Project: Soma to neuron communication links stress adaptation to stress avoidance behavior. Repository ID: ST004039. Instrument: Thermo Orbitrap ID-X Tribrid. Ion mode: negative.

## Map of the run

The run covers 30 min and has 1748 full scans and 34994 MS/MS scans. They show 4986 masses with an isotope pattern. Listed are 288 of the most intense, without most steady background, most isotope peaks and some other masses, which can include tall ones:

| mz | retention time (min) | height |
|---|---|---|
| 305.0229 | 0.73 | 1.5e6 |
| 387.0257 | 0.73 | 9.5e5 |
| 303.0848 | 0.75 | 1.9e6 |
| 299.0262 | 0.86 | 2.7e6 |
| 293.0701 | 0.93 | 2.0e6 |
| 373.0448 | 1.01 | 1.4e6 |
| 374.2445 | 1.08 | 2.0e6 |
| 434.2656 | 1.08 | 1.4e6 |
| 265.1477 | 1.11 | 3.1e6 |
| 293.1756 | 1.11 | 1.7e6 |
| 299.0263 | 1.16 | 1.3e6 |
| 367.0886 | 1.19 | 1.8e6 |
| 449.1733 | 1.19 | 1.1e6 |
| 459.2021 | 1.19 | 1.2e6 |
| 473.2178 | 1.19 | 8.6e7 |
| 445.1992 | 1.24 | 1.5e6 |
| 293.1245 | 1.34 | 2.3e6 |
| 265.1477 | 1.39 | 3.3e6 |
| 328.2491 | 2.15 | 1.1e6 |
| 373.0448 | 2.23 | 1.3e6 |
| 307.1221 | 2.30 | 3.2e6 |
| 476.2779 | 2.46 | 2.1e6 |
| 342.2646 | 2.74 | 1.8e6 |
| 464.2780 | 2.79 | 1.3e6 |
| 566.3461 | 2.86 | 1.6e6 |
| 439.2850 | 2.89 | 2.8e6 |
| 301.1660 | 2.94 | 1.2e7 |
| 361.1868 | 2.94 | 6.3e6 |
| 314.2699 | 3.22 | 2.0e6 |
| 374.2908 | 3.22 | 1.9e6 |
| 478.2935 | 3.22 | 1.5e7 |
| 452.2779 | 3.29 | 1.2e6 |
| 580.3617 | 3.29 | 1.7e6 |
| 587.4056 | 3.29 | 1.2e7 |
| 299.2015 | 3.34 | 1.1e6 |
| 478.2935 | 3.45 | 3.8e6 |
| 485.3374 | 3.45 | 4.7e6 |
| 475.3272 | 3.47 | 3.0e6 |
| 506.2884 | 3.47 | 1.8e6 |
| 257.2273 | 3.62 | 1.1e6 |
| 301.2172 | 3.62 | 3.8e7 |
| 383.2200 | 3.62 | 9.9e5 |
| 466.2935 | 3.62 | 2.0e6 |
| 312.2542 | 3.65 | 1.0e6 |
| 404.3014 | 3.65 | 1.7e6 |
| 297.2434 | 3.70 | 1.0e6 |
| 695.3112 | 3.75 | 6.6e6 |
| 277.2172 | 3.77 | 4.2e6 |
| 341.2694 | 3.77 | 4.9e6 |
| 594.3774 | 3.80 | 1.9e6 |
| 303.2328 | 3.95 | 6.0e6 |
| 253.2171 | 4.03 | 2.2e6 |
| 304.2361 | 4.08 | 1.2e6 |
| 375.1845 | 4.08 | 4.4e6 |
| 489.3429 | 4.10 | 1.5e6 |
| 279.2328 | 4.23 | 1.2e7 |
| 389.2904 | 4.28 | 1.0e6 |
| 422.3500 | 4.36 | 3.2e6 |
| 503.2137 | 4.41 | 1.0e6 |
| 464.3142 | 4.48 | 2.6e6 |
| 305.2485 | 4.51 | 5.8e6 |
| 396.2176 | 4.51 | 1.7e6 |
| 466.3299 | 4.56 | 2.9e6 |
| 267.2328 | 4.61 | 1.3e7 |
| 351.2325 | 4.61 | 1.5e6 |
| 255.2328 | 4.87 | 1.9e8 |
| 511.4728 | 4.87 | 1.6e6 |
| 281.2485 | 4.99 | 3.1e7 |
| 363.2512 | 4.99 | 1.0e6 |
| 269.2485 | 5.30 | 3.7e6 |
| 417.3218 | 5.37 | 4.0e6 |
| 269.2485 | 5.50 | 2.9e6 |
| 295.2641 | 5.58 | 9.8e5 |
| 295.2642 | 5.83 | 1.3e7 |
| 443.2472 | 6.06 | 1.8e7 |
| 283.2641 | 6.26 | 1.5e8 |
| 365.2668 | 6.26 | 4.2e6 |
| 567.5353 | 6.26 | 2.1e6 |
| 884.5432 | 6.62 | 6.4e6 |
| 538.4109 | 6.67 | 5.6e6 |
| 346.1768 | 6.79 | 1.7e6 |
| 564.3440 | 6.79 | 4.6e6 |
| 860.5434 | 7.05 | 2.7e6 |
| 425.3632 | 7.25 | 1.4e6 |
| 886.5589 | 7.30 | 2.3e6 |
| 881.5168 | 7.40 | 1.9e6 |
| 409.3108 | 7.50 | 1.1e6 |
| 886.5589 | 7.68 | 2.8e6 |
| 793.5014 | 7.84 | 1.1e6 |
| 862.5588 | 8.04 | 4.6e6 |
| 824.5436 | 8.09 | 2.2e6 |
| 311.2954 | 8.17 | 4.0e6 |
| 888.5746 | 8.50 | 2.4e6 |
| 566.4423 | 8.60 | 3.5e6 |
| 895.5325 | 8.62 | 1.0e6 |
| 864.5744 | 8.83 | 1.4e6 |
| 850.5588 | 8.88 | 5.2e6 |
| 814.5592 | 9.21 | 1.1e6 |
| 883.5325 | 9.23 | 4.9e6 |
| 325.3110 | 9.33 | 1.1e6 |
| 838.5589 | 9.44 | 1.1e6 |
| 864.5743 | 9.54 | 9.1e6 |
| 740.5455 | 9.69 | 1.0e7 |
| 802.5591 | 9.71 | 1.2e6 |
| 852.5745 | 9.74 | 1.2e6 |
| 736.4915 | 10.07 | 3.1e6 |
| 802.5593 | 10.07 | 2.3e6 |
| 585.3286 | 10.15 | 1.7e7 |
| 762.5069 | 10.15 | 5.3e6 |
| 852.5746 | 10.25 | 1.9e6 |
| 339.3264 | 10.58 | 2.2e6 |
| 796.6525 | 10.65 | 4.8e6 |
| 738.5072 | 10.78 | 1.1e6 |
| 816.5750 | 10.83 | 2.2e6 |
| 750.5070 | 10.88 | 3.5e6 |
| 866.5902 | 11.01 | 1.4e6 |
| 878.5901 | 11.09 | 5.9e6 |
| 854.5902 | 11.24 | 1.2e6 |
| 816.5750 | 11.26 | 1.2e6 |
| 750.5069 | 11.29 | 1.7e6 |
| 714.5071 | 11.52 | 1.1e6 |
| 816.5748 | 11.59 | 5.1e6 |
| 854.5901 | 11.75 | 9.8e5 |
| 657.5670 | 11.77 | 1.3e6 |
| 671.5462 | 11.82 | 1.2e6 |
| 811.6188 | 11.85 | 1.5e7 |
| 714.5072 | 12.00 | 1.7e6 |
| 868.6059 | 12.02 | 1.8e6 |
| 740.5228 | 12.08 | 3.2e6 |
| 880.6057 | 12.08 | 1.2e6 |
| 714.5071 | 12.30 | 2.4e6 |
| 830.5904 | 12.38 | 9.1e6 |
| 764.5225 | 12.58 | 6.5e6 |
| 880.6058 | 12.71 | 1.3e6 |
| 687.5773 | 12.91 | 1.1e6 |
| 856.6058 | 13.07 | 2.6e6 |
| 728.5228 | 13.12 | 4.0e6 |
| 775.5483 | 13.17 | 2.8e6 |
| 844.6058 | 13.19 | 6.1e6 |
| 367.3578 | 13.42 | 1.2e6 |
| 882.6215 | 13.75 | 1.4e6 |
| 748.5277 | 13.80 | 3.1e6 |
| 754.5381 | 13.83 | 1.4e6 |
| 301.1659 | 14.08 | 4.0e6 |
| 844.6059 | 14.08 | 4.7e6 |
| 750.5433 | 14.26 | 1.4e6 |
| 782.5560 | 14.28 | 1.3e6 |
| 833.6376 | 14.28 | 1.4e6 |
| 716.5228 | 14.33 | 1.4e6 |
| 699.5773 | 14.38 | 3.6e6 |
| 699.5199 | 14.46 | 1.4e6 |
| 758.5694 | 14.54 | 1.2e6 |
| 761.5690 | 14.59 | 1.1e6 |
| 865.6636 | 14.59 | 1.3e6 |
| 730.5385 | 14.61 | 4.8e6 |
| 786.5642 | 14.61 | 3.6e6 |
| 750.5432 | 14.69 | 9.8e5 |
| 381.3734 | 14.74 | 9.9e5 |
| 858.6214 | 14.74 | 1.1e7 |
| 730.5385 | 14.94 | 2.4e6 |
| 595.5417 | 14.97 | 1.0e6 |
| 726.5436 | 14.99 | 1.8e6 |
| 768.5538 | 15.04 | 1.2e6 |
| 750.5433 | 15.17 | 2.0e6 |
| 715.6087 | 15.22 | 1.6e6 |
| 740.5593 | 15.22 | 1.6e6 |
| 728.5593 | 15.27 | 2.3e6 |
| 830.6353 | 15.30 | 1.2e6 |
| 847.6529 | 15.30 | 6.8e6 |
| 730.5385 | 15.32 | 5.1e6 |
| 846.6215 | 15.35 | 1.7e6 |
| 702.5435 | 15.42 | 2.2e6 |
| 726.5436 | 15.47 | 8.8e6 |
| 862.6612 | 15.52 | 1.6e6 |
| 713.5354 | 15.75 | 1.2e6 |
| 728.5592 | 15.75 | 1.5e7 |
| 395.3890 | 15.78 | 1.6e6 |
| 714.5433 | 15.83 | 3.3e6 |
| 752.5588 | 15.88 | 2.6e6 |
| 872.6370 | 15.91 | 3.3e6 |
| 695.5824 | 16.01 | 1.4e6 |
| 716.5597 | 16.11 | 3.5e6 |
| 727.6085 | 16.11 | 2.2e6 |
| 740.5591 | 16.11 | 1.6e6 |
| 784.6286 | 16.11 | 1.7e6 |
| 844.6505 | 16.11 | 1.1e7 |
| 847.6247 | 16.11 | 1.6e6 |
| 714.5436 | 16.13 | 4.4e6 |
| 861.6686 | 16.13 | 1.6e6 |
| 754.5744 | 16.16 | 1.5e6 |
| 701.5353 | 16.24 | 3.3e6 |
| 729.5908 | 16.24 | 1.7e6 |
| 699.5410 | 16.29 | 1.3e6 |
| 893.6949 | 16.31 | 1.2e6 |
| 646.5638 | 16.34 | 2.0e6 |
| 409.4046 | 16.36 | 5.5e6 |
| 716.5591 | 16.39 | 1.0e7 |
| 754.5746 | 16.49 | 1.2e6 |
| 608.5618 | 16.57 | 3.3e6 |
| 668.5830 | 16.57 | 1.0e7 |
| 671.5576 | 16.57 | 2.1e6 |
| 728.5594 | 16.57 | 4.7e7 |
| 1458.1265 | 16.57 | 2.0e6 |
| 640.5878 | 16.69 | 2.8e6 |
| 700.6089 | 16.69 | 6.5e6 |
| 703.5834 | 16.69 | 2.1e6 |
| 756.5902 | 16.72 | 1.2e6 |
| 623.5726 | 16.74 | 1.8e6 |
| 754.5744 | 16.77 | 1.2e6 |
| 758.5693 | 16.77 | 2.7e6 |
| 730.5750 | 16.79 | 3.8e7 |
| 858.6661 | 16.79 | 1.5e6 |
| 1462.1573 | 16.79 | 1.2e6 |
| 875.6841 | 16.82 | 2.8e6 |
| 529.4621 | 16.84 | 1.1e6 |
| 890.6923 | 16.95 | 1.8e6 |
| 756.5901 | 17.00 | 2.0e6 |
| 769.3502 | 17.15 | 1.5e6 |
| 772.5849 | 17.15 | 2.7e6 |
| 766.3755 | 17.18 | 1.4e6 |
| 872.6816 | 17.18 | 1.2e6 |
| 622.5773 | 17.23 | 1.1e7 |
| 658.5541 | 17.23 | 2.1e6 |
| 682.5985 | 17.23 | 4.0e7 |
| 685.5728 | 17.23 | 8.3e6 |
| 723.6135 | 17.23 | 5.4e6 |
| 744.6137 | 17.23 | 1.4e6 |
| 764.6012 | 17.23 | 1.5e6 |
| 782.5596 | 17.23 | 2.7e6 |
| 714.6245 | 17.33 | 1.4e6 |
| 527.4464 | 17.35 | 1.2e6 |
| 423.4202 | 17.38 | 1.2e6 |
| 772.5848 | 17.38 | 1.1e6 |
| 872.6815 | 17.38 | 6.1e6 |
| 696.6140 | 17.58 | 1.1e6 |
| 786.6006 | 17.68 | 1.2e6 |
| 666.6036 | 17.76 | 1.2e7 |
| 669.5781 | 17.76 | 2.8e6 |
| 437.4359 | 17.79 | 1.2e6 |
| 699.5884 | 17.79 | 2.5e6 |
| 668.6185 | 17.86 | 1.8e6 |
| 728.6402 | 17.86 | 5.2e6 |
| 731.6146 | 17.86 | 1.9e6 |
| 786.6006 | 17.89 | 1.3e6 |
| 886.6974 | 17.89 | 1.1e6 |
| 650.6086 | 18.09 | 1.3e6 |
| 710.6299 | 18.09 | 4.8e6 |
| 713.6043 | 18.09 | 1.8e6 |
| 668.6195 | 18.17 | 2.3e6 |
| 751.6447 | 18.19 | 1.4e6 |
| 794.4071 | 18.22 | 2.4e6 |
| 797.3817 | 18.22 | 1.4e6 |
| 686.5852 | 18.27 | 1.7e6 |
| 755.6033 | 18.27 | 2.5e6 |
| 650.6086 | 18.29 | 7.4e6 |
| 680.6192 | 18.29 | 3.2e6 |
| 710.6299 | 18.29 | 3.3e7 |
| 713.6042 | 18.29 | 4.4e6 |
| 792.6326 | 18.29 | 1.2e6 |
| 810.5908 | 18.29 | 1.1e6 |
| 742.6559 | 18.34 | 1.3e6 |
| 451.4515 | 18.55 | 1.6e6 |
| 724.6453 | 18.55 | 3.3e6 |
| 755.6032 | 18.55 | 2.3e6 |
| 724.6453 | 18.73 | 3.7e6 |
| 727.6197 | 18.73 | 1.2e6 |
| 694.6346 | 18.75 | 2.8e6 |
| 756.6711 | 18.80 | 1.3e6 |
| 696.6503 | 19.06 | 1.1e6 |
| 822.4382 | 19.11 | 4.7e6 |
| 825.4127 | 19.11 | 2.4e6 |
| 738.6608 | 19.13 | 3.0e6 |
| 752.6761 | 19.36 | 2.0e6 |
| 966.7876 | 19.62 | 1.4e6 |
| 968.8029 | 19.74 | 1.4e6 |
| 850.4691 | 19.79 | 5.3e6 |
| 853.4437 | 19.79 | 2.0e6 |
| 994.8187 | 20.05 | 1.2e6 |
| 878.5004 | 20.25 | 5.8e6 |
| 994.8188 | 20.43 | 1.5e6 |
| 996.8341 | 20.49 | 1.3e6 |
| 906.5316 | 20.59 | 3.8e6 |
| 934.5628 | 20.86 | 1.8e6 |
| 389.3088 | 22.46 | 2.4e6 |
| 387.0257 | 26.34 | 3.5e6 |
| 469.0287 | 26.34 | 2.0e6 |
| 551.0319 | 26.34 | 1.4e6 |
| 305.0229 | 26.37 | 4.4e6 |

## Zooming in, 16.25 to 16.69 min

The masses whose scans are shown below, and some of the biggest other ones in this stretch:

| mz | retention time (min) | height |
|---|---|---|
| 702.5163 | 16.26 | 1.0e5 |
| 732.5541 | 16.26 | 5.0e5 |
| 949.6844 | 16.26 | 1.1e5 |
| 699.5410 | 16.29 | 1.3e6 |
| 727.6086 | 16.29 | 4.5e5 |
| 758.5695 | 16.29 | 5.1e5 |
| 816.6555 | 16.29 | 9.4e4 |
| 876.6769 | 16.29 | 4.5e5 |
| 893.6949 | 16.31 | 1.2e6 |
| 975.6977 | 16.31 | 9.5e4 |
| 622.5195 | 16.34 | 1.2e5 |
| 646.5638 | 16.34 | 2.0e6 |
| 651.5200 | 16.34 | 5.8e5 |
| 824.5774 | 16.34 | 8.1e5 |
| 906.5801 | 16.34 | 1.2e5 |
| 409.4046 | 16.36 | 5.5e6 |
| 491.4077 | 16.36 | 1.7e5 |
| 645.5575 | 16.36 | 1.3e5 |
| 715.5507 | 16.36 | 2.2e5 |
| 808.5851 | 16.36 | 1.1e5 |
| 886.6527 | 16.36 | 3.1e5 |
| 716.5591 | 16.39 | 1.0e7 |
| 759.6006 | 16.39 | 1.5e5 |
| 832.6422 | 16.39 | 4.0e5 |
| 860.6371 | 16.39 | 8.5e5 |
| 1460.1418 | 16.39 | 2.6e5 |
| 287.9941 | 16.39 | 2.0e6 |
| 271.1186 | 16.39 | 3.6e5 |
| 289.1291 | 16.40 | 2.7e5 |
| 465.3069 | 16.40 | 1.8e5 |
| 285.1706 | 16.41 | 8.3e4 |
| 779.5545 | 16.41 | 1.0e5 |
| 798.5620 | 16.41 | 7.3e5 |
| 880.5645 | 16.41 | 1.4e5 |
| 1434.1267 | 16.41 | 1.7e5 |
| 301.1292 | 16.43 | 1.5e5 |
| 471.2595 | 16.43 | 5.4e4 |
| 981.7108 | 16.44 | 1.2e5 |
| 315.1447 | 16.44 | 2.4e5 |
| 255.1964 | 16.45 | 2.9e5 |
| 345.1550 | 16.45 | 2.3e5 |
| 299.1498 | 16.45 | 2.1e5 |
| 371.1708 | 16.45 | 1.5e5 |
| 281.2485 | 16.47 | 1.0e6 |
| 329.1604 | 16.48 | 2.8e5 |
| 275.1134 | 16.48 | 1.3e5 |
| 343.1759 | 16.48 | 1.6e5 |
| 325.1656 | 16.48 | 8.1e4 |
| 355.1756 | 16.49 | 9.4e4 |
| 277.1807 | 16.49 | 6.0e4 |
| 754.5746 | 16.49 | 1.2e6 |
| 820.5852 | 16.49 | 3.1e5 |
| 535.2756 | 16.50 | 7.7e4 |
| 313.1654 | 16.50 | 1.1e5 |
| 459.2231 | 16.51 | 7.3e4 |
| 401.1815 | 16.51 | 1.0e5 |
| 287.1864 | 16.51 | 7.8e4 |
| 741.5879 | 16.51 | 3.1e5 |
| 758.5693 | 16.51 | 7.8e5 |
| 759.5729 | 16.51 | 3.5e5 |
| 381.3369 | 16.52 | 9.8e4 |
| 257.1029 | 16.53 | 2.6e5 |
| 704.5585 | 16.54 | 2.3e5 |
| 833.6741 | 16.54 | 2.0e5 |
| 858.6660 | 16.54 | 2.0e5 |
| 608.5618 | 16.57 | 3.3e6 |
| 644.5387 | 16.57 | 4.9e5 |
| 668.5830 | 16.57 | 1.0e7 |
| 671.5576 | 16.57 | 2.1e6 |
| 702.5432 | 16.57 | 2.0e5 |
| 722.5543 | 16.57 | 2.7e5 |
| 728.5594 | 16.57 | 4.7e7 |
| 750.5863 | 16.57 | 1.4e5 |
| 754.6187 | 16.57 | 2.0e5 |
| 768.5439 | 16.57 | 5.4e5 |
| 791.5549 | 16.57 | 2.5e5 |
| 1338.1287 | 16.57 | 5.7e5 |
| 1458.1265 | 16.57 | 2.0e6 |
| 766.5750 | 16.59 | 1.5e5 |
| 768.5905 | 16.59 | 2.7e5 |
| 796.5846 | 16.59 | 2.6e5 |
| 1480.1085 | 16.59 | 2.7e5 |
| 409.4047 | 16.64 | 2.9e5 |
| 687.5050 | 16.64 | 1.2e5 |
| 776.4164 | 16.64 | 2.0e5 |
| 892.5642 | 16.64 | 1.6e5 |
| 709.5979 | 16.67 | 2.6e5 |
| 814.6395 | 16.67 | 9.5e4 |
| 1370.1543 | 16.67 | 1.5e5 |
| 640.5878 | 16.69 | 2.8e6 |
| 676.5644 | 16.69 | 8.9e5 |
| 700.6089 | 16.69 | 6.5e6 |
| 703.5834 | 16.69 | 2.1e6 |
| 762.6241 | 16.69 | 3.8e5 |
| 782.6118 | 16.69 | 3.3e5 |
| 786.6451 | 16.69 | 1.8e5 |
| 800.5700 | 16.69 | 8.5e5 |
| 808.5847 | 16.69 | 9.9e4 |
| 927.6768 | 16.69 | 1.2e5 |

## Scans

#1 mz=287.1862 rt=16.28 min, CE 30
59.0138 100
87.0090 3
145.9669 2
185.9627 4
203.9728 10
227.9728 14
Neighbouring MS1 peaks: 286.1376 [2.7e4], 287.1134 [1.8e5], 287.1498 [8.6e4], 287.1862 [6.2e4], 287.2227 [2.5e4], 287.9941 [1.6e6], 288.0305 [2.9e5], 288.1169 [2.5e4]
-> Best ion formula, uncertain: C15H27O5-. Another ion of the same compound would help confirm this. Estimated probability 0.88. The spectrum may be mixed.
Peaks:
59.0138 C2H3O2-

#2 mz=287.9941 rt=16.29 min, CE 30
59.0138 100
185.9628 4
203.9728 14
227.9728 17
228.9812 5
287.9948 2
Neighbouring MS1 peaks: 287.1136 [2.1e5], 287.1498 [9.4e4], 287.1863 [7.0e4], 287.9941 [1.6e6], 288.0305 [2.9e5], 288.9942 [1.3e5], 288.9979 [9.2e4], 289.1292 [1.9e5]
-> Losses from the precursor: C2H4O2 to 227.9728. Tentative formulas, best first: C8H8N3O5P2- 0.61. Top candidate: [M-H]- of C8H9N3O5P2. Assuming C8H8N3O5P2-: assigned ions: 227.9728 C6H4N3O3P2-, 203.9728 C4H4N3O3P2-, 59.0138 C2H3O2-. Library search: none.

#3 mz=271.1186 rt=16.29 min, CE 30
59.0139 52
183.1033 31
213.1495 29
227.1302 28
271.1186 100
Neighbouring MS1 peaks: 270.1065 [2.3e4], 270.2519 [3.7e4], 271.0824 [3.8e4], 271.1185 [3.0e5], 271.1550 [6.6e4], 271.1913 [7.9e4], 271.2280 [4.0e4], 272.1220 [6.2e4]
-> Best ion formula, uncertain: C13H19O6-. This scan alone may not settle the call. Estimated probability 0.85.
Peaks:
59.0139 C2H3O2-
183.1033 C10H15O3- (loss of C3H4O3)
271.1186 precursor

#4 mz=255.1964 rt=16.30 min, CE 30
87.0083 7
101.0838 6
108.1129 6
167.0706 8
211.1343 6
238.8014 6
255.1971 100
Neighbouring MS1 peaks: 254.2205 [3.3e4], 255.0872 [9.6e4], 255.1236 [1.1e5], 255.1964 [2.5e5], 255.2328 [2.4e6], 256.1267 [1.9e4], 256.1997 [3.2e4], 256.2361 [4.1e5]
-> Best ion formula, uncertain: C15H27O3-. This scan alone may not settle the call. The spectrum may be mixed.

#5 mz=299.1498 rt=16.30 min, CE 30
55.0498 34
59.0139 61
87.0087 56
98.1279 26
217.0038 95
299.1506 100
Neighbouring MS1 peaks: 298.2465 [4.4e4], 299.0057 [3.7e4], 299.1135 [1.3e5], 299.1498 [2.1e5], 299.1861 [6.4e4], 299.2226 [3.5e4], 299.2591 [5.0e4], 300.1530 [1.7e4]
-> The ion is C15H23O6-. This scan alone may not settle the call. The spectrum may be mixed.

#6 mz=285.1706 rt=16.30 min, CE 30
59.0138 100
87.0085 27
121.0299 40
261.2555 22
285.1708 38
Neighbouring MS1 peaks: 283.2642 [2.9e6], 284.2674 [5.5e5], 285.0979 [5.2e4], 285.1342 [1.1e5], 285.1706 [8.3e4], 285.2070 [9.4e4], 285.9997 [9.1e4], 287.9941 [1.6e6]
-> Best ion formula, uncertain: C15H25O5-. Estimated probability 0.90. The spectrum may be mixed.
Peaks:
59.0138 C2H3O2-
87.0085 C3H3O3- (loss of C12H22O2)
121.0299 C7H5O2-
285.1708 precursor

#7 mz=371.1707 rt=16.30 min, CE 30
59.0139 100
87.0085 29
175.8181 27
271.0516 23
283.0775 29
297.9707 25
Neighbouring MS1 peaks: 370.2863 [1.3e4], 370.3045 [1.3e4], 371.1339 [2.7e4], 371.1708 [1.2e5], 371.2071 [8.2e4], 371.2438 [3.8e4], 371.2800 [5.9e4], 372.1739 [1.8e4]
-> Best ion formula, uncertain: C18H27O8-. Estimated probability 0.64. The spectrum may be mixed.
Peaks:
59.0139 C2H3O2-
87.0085 C3H3O3-

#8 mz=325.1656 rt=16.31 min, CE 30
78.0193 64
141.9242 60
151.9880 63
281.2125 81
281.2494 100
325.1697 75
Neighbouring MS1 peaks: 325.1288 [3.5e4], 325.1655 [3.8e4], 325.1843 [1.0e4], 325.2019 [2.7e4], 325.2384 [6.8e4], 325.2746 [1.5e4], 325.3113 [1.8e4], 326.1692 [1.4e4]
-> Best ion formula, uncertain: C17H25O6-. Another ion of the same compound would help confirm this. The spectrum may be mixed.

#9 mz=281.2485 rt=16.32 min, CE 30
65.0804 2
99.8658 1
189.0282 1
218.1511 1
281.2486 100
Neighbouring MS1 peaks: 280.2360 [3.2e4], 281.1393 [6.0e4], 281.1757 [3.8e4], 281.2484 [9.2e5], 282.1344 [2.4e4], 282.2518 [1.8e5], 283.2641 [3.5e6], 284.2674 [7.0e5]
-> Best ion formula, uncertain: C18H33O2-. This scan alone may not settle the call.

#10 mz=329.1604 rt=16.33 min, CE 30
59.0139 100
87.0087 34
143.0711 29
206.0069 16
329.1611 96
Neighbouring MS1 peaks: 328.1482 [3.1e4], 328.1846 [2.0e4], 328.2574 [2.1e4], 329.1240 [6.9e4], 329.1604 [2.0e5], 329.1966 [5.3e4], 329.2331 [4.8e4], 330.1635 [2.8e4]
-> Best ion formula, uncertain: C16H25O7-. This scan alone may not settle the call. Estimated probability 0.88.
Peaks:
59.0139 C2H3O2-
87.0087 C3H3O3-
143.0711 C7H11O3- (loss of C9H14O4)
329.1611 precursor

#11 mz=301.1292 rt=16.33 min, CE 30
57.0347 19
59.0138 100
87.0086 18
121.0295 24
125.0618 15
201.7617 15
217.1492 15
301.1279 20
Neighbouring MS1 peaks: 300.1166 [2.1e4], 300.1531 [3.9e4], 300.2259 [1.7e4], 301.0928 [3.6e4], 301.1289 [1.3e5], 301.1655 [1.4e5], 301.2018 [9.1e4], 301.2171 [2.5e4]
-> Best ion formula, uncertain: C14H21O7-. Estimated probability 0.62. The spectrum may be mixed.
Peaks:
57.0347 C3H5O-
59.0138 C2H3O2-
87.0086 C3H3O3-
121.0295 C7H5O2- (loss of C7H16O5)
125.0618 C7H9O2- (loss of C7H12O5)
301.1279 precursor

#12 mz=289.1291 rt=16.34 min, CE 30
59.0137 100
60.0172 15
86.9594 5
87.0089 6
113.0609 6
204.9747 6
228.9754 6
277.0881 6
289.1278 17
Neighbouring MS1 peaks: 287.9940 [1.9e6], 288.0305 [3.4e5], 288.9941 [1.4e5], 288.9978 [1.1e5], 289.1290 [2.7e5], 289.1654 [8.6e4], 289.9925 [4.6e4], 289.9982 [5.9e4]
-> Best ion formula, uncertain: C13H21O7-. This scan alone may not settle the call. Estimated probability 0.79. The spectrum may be mixed.
Peaks:
59.0137 C2H3O2-
87.0089 C3H3O3-
113.0609 C6H9O2- (loss of C7H12O5)
289.1278 precursor

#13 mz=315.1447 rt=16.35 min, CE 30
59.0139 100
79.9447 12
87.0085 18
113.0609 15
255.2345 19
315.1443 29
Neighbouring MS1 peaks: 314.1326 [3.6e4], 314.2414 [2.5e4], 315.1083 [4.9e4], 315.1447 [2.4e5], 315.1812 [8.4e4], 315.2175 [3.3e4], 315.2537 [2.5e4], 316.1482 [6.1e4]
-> The ion is C15H23O7-. This scan alone may not settle the call. Estimated probability 0.93.
Peaks:
59.0139 C2H3O2-
87.0085 C3H3O3-
113.0609 C6H9O2-
315.1443 precursor

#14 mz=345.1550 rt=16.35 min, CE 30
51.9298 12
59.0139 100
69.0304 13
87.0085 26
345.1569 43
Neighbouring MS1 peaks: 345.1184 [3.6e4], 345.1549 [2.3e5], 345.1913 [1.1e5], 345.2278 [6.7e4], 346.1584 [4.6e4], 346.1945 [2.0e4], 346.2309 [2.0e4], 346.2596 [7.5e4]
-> Best ion formula, uncertain: C16H25O8-. Estimated probability 0.90.
Peaks:
59.0139 C2H3O2-
87.0085 C3H3O3-
345.1569 precursor

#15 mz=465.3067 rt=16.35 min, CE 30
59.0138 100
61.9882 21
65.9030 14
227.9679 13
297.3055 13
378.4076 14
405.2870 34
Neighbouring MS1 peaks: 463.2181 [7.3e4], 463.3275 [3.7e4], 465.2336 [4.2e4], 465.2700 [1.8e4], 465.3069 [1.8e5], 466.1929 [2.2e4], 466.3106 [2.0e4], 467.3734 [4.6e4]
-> Losses from the precursor: C2H4O2 to 405.2870. No formula scored well. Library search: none.

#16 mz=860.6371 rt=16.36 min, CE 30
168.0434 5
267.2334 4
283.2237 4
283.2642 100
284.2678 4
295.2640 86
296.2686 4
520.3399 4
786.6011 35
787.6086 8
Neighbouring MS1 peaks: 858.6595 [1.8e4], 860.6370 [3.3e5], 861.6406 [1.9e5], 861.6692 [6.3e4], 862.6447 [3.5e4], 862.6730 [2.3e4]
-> Fragments are those of a phosphatidylcholine. Mass fits PC 18:0_19:1, C45H88NO8P, as [M+CH3COO]-.
Peaks:
168.0434 C4H11NO4P-
283.2642 C18H35O2-
295.2640 C19H35O2-
520.3399 C26H51NO7P-
786.6011 C44H85NO8P- (loss of C3H6O2)

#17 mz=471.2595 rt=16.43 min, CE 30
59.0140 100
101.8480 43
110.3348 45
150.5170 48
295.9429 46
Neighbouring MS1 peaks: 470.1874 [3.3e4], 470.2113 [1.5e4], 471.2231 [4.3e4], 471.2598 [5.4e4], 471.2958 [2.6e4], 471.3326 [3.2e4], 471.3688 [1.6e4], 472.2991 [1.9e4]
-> Best ion formula, uncertain: C24H39O9-. Another ion of the same compound would help confirm this. Some main peaks are unassigned, so the spectrum may be mixed. The spectrum may be mixed.

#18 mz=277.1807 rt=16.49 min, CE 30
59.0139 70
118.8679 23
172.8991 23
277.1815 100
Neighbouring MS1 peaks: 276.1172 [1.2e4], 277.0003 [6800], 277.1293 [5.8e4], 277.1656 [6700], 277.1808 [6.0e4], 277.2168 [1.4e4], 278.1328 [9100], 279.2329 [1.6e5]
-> The ion is C17H25O3-. Estimated probability 0.92.
Peaks:
59.0139 C2H3O2-
277.1815 precursor

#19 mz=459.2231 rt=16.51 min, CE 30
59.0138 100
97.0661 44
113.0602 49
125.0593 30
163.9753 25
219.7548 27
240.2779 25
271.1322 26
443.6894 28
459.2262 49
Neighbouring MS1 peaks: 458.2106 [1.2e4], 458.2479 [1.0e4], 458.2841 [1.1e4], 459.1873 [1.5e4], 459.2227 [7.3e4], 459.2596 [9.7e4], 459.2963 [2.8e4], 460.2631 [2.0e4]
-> Best ion formula, uncertain: C22H35O10-. This scan alone may not settle the call. Estimated probability 0.75. The spectrum may be mixed.
Peaks:
59.0138 C2H3O2-
97.0661 C6H9O-
113.0602 C6H9O2-
459.2262 precursor

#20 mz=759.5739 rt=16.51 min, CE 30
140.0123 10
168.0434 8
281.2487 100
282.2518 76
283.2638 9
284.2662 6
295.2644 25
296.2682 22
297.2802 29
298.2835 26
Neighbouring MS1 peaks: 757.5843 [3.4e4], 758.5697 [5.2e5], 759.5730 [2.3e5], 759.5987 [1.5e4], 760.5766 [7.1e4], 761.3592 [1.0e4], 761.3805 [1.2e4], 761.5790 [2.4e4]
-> Probably PE 37:1, C42H82NO8P, as [M-H]-. The selected precursor is its M+1 isotope peak. Estimated probability 0.78.

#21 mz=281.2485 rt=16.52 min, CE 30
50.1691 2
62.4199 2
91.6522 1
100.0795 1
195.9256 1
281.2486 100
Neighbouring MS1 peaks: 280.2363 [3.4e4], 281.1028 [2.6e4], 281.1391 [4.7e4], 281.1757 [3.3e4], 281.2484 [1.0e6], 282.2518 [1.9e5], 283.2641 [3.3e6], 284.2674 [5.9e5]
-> Best ion formula, uncertain: C18H33O2-. This scan alone may not settle the call.

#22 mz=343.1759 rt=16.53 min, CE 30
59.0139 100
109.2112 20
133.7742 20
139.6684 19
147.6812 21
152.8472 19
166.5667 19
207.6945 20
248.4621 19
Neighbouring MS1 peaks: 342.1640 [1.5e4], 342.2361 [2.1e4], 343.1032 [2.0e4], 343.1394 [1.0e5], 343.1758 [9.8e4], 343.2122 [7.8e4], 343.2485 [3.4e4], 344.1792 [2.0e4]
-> The ion is C17H27O7-. Some main peaks are unassigned, so the spectrum may be mixed. The spectrum may be mixed.

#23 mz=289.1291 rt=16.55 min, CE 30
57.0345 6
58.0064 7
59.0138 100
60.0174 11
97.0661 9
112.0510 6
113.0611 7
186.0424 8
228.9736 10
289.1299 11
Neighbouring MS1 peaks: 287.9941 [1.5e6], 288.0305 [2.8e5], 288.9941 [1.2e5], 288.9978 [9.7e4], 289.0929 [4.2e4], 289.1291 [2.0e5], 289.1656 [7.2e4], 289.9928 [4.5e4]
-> Best ion formula, uncertain: C13H21O7-. Estimated probability 0.80. The spectrum may be mixed.
Peaks:
57.0345 C3H5O-
59.0138 C2H3O2-
97.0661 C6H9O- (loss of C7H12O6)
113.0611 C6H9O2- (loss of C7H12O5)
289.1299 precursor

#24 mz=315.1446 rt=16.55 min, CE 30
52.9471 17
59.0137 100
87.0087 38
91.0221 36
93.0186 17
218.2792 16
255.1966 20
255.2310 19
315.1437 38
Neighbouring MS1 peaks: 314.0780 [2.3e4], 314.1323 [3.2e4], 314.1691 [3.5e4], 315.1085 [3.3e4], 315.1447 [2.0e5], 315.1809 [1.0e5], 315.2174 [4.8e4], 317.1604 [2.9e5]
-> Best ion formula, uncertain: C15H23O7-. This scan alone may not settle the call. Estimated probability 0.84.
Peaks:
59.0137 C2H3O2-
87.0087 C3H3O3-
93.0186 C2H5O4-
315.1437 precursor

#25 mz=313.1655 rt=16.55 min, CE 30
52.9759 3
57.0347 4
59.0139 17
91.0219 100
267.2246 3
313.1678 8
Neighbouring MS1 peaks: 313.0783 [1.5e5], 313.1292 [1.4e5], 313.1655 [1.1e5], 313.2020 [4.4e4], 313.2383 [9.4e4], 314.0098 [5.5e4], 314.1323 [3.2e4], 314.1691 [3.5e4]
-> Best ion formula, uncertain: C16H25O6-. This scan alone may not settle the call. Some main peaks are unassigned, so the spectrum may be mixed. The spectrum may be mixed.

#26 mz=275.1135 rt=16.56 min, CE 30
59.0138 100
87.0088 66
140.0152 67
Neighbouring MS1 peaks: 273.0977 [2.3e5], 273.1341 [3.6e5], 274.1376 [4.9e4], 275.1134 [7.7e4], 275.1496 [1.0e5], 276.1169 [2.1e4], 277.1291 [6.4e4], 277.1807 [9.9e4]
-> Best ion formula, uncertain: C12H19O7-. Estimated probability 0.64. The spectrum may be mixed.
Peaks:
59.0138 C2H3O2-
87.0088 C3H3O3- (loss of C9H16O4)

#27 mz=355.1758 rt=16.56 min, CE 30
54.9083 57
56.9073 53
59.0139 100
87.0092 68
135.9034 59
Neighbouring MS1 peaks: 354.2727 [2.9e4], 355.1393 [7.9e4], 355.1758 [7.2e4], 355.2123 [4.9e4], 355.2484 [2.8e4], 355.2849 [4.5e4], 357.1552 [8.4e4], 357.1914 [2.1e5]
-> Best ion formula, uncertain: C18H27O7-. The spectrum may be mixed.

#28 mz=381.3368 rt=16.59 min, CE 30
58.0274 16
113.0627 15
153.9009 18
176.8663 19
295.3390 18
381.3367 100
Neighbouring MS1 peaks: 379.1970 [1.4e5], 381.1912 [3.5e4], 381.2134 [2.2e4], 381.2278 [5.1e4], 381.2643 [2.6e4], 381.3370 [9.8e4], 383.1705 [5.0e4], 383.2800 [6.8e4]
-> Best ion formula, uncertain: C24H45O3-. This scan alone may not settle the call. The spectrum may be mixed.

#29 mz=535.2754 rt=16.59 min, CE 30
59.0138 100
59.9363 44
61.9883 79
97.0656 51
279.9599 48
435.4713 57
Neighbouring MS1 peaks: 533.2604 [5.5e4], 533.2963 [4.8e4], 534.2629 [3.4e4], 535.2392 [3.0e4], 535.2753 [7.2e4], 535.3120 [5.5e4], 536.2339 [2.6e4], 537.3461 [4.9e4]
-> Best ion formula, uncertain: C25H43O12-. Another ion of the same compound would help confirm this. Some main peaks are unassigned, so the spectrum may be mixed. The spectrum may be mixed.

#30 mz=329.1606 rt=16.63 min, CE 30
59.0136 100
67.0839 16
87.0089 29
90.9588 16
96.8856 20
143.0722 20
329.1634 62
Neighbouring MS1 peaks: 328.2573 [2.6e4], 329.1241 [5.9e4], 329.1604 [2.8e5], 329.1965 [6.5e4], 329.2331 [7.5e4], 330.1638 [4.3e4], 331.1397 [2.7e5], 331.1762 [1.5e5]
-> Tentative formulas, best first: C16H25O7- 0.68. Assuming C16H25O7-: peaks explained: 143.0722 C7H11O3-, 87.0089 C3H3O3-, 59.0136 C2H3O2-. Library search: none.

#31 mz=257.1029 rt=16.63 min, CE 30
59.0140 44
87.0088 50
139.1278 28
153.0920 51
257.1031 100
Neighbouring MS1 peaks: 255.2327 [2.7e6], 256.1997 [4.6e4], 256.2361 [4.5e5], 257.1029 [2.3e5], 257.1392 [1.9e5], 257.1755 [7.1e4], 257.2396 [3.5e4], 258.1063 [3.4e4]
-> Best ion formula, uncertain: C12H17O6-. Estimated probability 0.88. The spectrum may be mixed.
Peaks:
59.0140 C2H3O2- (loss of C10H14O4)
87.0088 C3H3O3- (loss of C9H14O3)
153.0920 C9H13O2- (loss of C3H4O4)
257.1031 precursor

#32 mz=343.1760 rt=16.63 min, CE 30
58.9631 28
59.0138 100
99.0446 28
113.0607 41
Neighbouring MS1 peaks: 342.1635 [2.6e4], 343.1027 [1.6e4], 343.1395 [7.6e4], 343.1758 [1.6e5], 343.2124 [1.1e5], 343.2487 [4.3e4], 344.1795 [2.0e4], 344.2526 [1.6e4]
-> Best ion formula, uncertain: C17H27O7-. Estimated probability 0.84. The spectrum may be mixed.
Peaks:
59.0138 C2H3O2-
99.0446 C5H7O2-
113.0607 C6H9O2-

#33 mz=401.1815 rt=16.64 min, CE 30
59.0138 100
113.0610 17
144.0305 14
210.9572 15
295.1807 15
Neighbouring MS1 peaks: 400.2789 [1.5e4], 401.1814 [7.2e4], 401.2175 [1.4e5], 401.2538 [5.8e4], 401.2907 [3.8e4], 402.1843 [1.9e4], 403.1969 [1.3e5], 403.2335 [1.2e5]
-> Best ion formula, uncertain: C19H29O9-. This scan alone may not settle the call. Estimated probability 0.83. The spectrum may be mixed.
Peaks:
59.0138 C2H3O2-
113.0610 C6H9O2-

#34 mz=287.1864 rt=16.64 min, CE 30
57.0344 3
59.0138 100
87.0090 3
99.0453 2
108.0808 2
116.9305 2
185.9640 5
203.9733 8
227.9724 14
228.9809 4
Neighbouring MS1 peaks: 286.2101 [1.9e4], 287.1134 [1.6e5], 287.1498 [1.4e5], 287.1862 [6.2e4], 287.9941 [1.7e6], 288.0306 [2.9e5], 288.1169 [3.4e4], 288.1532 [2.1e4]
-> Tentative formulas, best first: C15H27O5- 0.62. Top candidate: [M-H]- of C15H28O5. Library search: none. The spectrum may be mixed.

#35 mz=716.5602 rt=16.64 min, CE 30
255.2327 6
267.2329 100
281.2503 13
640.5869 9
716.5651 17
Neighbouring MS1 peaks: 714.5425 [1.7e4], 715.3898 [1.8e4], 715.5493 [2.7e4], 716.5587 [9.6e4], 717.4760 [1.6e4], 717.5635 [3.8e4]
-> Tentatively the lipid PE O-35:1 (C40H80NO7P, [M-H]-). This scan alone may not settle the call. Estimated probability 0.67.
Peaks:
255.2327 C16H31O2-
267.2329 C17H31O2-
716.5651 precursor

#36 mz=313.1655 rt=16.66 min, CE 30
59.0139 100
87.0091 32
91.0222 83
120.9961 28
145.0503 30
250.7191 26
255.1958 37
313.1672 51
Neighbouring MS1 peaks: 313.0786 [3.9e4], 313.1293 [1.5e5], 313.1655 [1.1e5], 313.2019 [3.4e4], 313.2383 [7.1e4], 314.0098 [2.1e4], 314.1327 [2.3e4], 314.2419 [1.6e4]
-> Best ion formula, uncertain: C16H25O6-. This scan alone may not settle the call. The spectrum may be mixed.

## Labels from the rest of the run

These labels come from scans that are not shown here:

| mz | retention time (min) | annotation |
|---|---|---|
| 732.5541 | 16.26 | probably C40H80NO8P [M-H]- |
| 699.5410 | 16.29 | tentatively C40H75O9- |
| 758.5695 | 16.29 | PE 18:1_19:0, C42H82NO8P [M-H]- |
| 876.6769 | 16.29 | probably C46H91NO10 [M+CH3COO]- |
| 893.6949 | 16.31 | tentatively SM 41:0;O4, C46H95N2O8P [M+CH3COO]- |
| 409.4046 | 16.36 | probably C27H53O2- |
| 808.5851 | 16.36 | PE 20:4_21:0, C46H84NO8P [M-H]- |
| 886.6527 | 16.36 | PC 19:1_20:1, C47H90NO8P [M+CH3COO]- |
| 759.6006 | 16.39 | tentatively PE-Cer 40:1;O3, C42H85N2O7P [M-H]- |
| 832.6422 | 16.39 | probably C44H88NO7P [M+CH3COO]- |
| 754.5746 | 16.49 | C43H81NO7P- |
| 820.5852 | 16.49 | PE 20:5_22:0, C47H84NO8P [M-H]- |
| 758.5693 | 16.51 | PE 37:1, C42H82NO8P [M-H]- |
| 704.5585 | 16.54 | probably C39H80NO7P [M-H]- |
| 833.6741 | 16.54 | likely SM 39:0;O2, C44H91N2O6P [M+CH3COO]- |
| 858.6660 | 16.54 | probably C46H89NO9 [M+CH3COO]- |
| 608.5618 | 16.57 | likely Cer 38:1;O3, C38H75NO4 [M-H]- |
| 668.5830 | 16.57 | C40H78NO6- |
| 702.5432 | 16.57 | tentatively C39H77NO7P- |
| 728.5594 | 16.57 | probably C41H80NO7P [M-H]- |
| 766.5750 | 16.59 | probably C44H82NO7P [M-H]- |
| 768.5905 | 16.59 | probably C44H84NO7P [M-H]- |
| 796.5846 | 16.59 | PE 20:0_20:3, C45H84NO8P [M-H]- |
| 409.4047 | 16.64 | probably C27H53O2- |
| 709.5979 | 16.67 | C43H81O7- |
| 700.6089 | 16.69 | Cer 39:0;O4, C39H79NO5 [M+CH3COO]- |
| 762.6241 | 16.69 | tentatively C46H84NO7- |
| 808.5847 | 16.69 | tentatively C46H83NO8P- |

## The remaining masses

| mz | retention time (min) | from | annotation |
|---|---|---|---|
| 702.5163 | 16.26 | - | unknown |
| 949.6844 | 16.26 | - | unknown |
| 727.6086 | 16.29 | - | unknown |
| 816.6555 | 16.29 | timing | probably [M-H]- of the molecule that gives 876.6769 (C46H91NO10) |
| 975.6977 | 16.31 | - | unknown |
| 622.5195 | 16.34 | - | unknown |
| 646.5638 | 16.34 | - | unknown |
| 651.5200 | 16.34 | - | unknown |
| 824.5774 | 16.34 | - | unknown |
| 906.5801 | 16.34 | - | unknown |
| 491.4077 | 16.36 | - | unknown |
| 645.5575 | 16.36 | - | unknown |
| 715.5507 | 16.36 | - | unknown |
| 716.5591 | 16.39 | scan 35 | tentatively PE O-35:1, C40H80NO7P [M-H]- |
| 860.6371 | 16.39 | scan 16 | PC 18:0_19:1, C45H88NO8P [M+CH3COO]- |
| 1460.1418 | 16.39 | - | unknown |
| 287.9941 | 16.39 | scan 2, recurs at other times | unknown (perhaps background, or a peak's tail) |
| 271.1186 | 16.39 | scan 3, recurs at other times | tentatively C13H19O6- (perhaps background, or a peak's tail) |
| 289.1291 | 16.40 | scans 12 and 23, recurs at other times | tentatively C13H21O7- (the spectrum may be mixed) (perhaps background, or a peak's tail) |
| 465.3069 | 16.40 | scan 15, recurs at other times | unknown (perhaps background, or a peak's tail) |
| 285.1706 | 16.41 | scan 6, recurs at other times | tentatively C15H25O5- (the spectrum may be mixed) (perhaps background, or a peak's tail) |
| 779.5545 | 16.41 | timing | probably [M+NO3]- of the molecule that gives 716.5591 (tentatively PE O-35:1) |
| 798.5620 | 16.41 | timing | probably [M-H+CH3COONa]- of the molecule that gives 716.5591 (tentatively PE O-35:1) |
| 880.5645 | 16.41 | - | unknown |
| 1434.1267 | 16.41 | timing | probably [2M-H]- of the molecule that gives 716.5591 (tentatively PE O-35:1) |
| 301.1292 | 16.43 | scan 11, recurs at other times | tentatively C14H21O7- (the spectrum may be mixed) (perhaps background, or a peak's tail) |
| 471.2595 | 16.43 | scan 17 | tentatively C24H39O9- (the spectrum may be mixed) |
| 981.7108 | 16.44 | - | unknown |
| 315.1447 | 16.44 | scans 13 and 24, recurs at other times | probably C15H23O7- (perhaps background, or a peak's tail) |
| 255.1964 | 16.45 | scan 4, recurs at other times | tentatively C15H27O3- (the spectrum may be mixed) (perhaps background, or a peak's tail) |
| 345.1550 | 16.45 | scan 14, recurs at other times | tentatively C16H25O8- (perhaps background, or a peak's tail) |
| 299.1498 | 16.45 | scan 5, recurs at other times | probably C15H23O6- (the spectrum may be mixed) (perhaps background, or a peak's tail) |
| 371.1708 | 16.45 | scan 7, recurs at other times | tentatively C18H27O8- (the spectrum may be mixed) (perhaps background, or a peak's tail) |
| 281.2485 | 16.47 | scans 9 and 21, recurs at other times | tentatively C18H33O2- (perhaps background, or a peak's tail) |
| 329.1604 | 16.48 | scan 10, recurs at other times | tentatively C16H25O7- (perhaps background, or a peak's tail) |
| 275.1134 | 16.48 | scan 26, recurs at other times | tentatively C12H19O7- (the spectrum may be mixed) (perhaps background, or a peak's tail) |
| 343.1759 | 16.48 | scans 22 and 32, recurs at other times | probably C17H27O7- (the spectrum may be mixed) (perhaps background, or a peak's tail) |
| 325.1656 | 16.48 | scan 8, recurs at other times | tentatively C17H25O6- (the spectrum may be mixed) (perhaps background, or a peak's tail) |
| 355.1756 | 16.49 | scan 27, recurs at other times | tentatively C18H27O7- (the spectrum may be mixed) (perhaps background, or a peak's tail) |
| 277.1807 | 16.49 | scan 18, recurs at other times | C17H25O3- (perhaps background, or a peak's tail) |
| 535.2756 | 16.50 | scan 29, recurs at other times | tentatively C25H43O12- (the spectrum may be mixed) (perhaps background, or a peak's tail) |
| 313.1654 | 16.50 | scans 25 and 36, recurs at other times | tentatively C16H25O6- (the spectrum may be mixed) (perhaps background, or a peak's tail) |
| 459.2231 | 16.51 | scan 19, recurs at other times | tentatively C22H35O10- (the spectrum may be mixed) (perhaps background, or a peak's tail) |
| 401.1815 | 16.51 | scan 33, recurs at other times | tentatively C19H29O9- (the spectrum may be mixed) (perhaps background, or a peak's tail) |
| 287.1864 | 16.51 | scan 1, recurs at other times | tentatively C15H27O5- (the spectrum may be mixed) (perhaps background, or a peak's tail) |
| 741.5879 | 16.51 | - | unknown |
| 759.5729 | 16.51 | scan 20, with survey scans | probably an isotope peak of 758.5693 |
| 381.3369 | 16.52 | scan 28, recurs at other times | tentatively C24H45O3- (the spectrum may be mixed) (perhaps background, or a peak's tail) |
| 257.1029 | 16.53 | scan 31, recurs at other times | tentatively C12H17O6- (the spectrum may be mixed) (perhaps background, or a peak's tail) |
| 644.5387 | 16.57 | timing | probably [M+Cl]- of the molecule that gives 608.5618 (likely Cer 38:1;O3) |
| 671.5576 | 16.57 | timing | probably [M+NO3]- of the molecule that gives 608.5618 (likely Cer 38:1;O3) |
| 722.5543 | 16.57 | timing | probably [M+CF3COO]- of the molecule that gives 608.5618 (likely Cer 38:1;O3) |
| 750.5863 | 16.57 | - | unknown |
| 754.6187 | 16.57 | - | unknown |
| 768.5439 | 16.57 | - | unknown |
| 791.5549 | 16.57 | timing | probably [M+NO3]- of the molecule that gives 728.5594 (C41H80NO7P) |
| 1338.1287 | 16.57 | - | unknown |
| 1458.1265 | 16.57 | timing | probably [2M-H]- of the molecule that gives 728.5594 (C41H80NO7P) |
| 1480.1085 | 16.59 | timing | probably [2M+Na-2H]- of the molecule that gives 728.5594 (C41H80NO7P) |
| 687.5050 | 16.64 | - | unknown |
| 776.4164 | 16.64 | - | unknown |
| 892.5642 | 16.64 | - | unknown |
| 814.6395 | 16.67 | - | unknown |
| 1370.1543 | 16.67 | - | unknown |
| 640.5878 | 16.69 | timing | probably [M-H]- of the molecule that gives 700.6089 (Cer 39:0;O4) |
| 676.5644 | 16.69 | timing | probably [M+Cl]- of the molecule that gives 700.6089 (Cer 39:0;O4) |
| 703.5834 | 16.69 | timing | probably [M+NO3]- of the molecule that gives 700.6089 (Cer 39:0;O4) |
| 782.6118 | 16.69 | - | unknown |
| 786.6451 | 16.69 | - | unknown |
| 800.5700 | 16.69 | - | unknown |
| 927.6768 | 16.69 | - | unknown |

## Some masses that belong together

- At 16.29 min, 2 masses probably come from one molecule, C46H91NO10: 876.6769 [M+CH3COO]- and 816.6555 [M-H]-.
- At 16.39 min, 4 masses probably come from one molecule, tentatively PE O-35:1 (C40H80NO7P): 716.5591 [M-H]-, 779.5545 [M+NO3]-, 798.5620 [M-H+CH3COONa]- and 1434.1267 [2M-H]-.
- At 16.57 min, 4 masses probably come from one molecule, likely Cer 38:1;O3 (C38H75NO4): 608.5618 [M-H]-, 644.5387 [M+Cl]-, 671.5576 [M+NO3]- and 722.5543 [M+CF3COO]-.
- At 16.57 min, 4 masses probably come from one molecule, C41H80NO7P: 728.5594 [M-H]-, 791.5549 [M+NO3]-, 1458.1265 [2M-H]- and 1480.1085 [2M+Na-2H]-.
- At 16.69 min, 4 masses probably come from one molecule, Cer 39:0;O4 (C39H79NO5): 700.6089 [M+CH3COO]-, 640.5878 [M-H]-, 676.5644 [M+Cl]- and 703.5834 [M+NO3]-.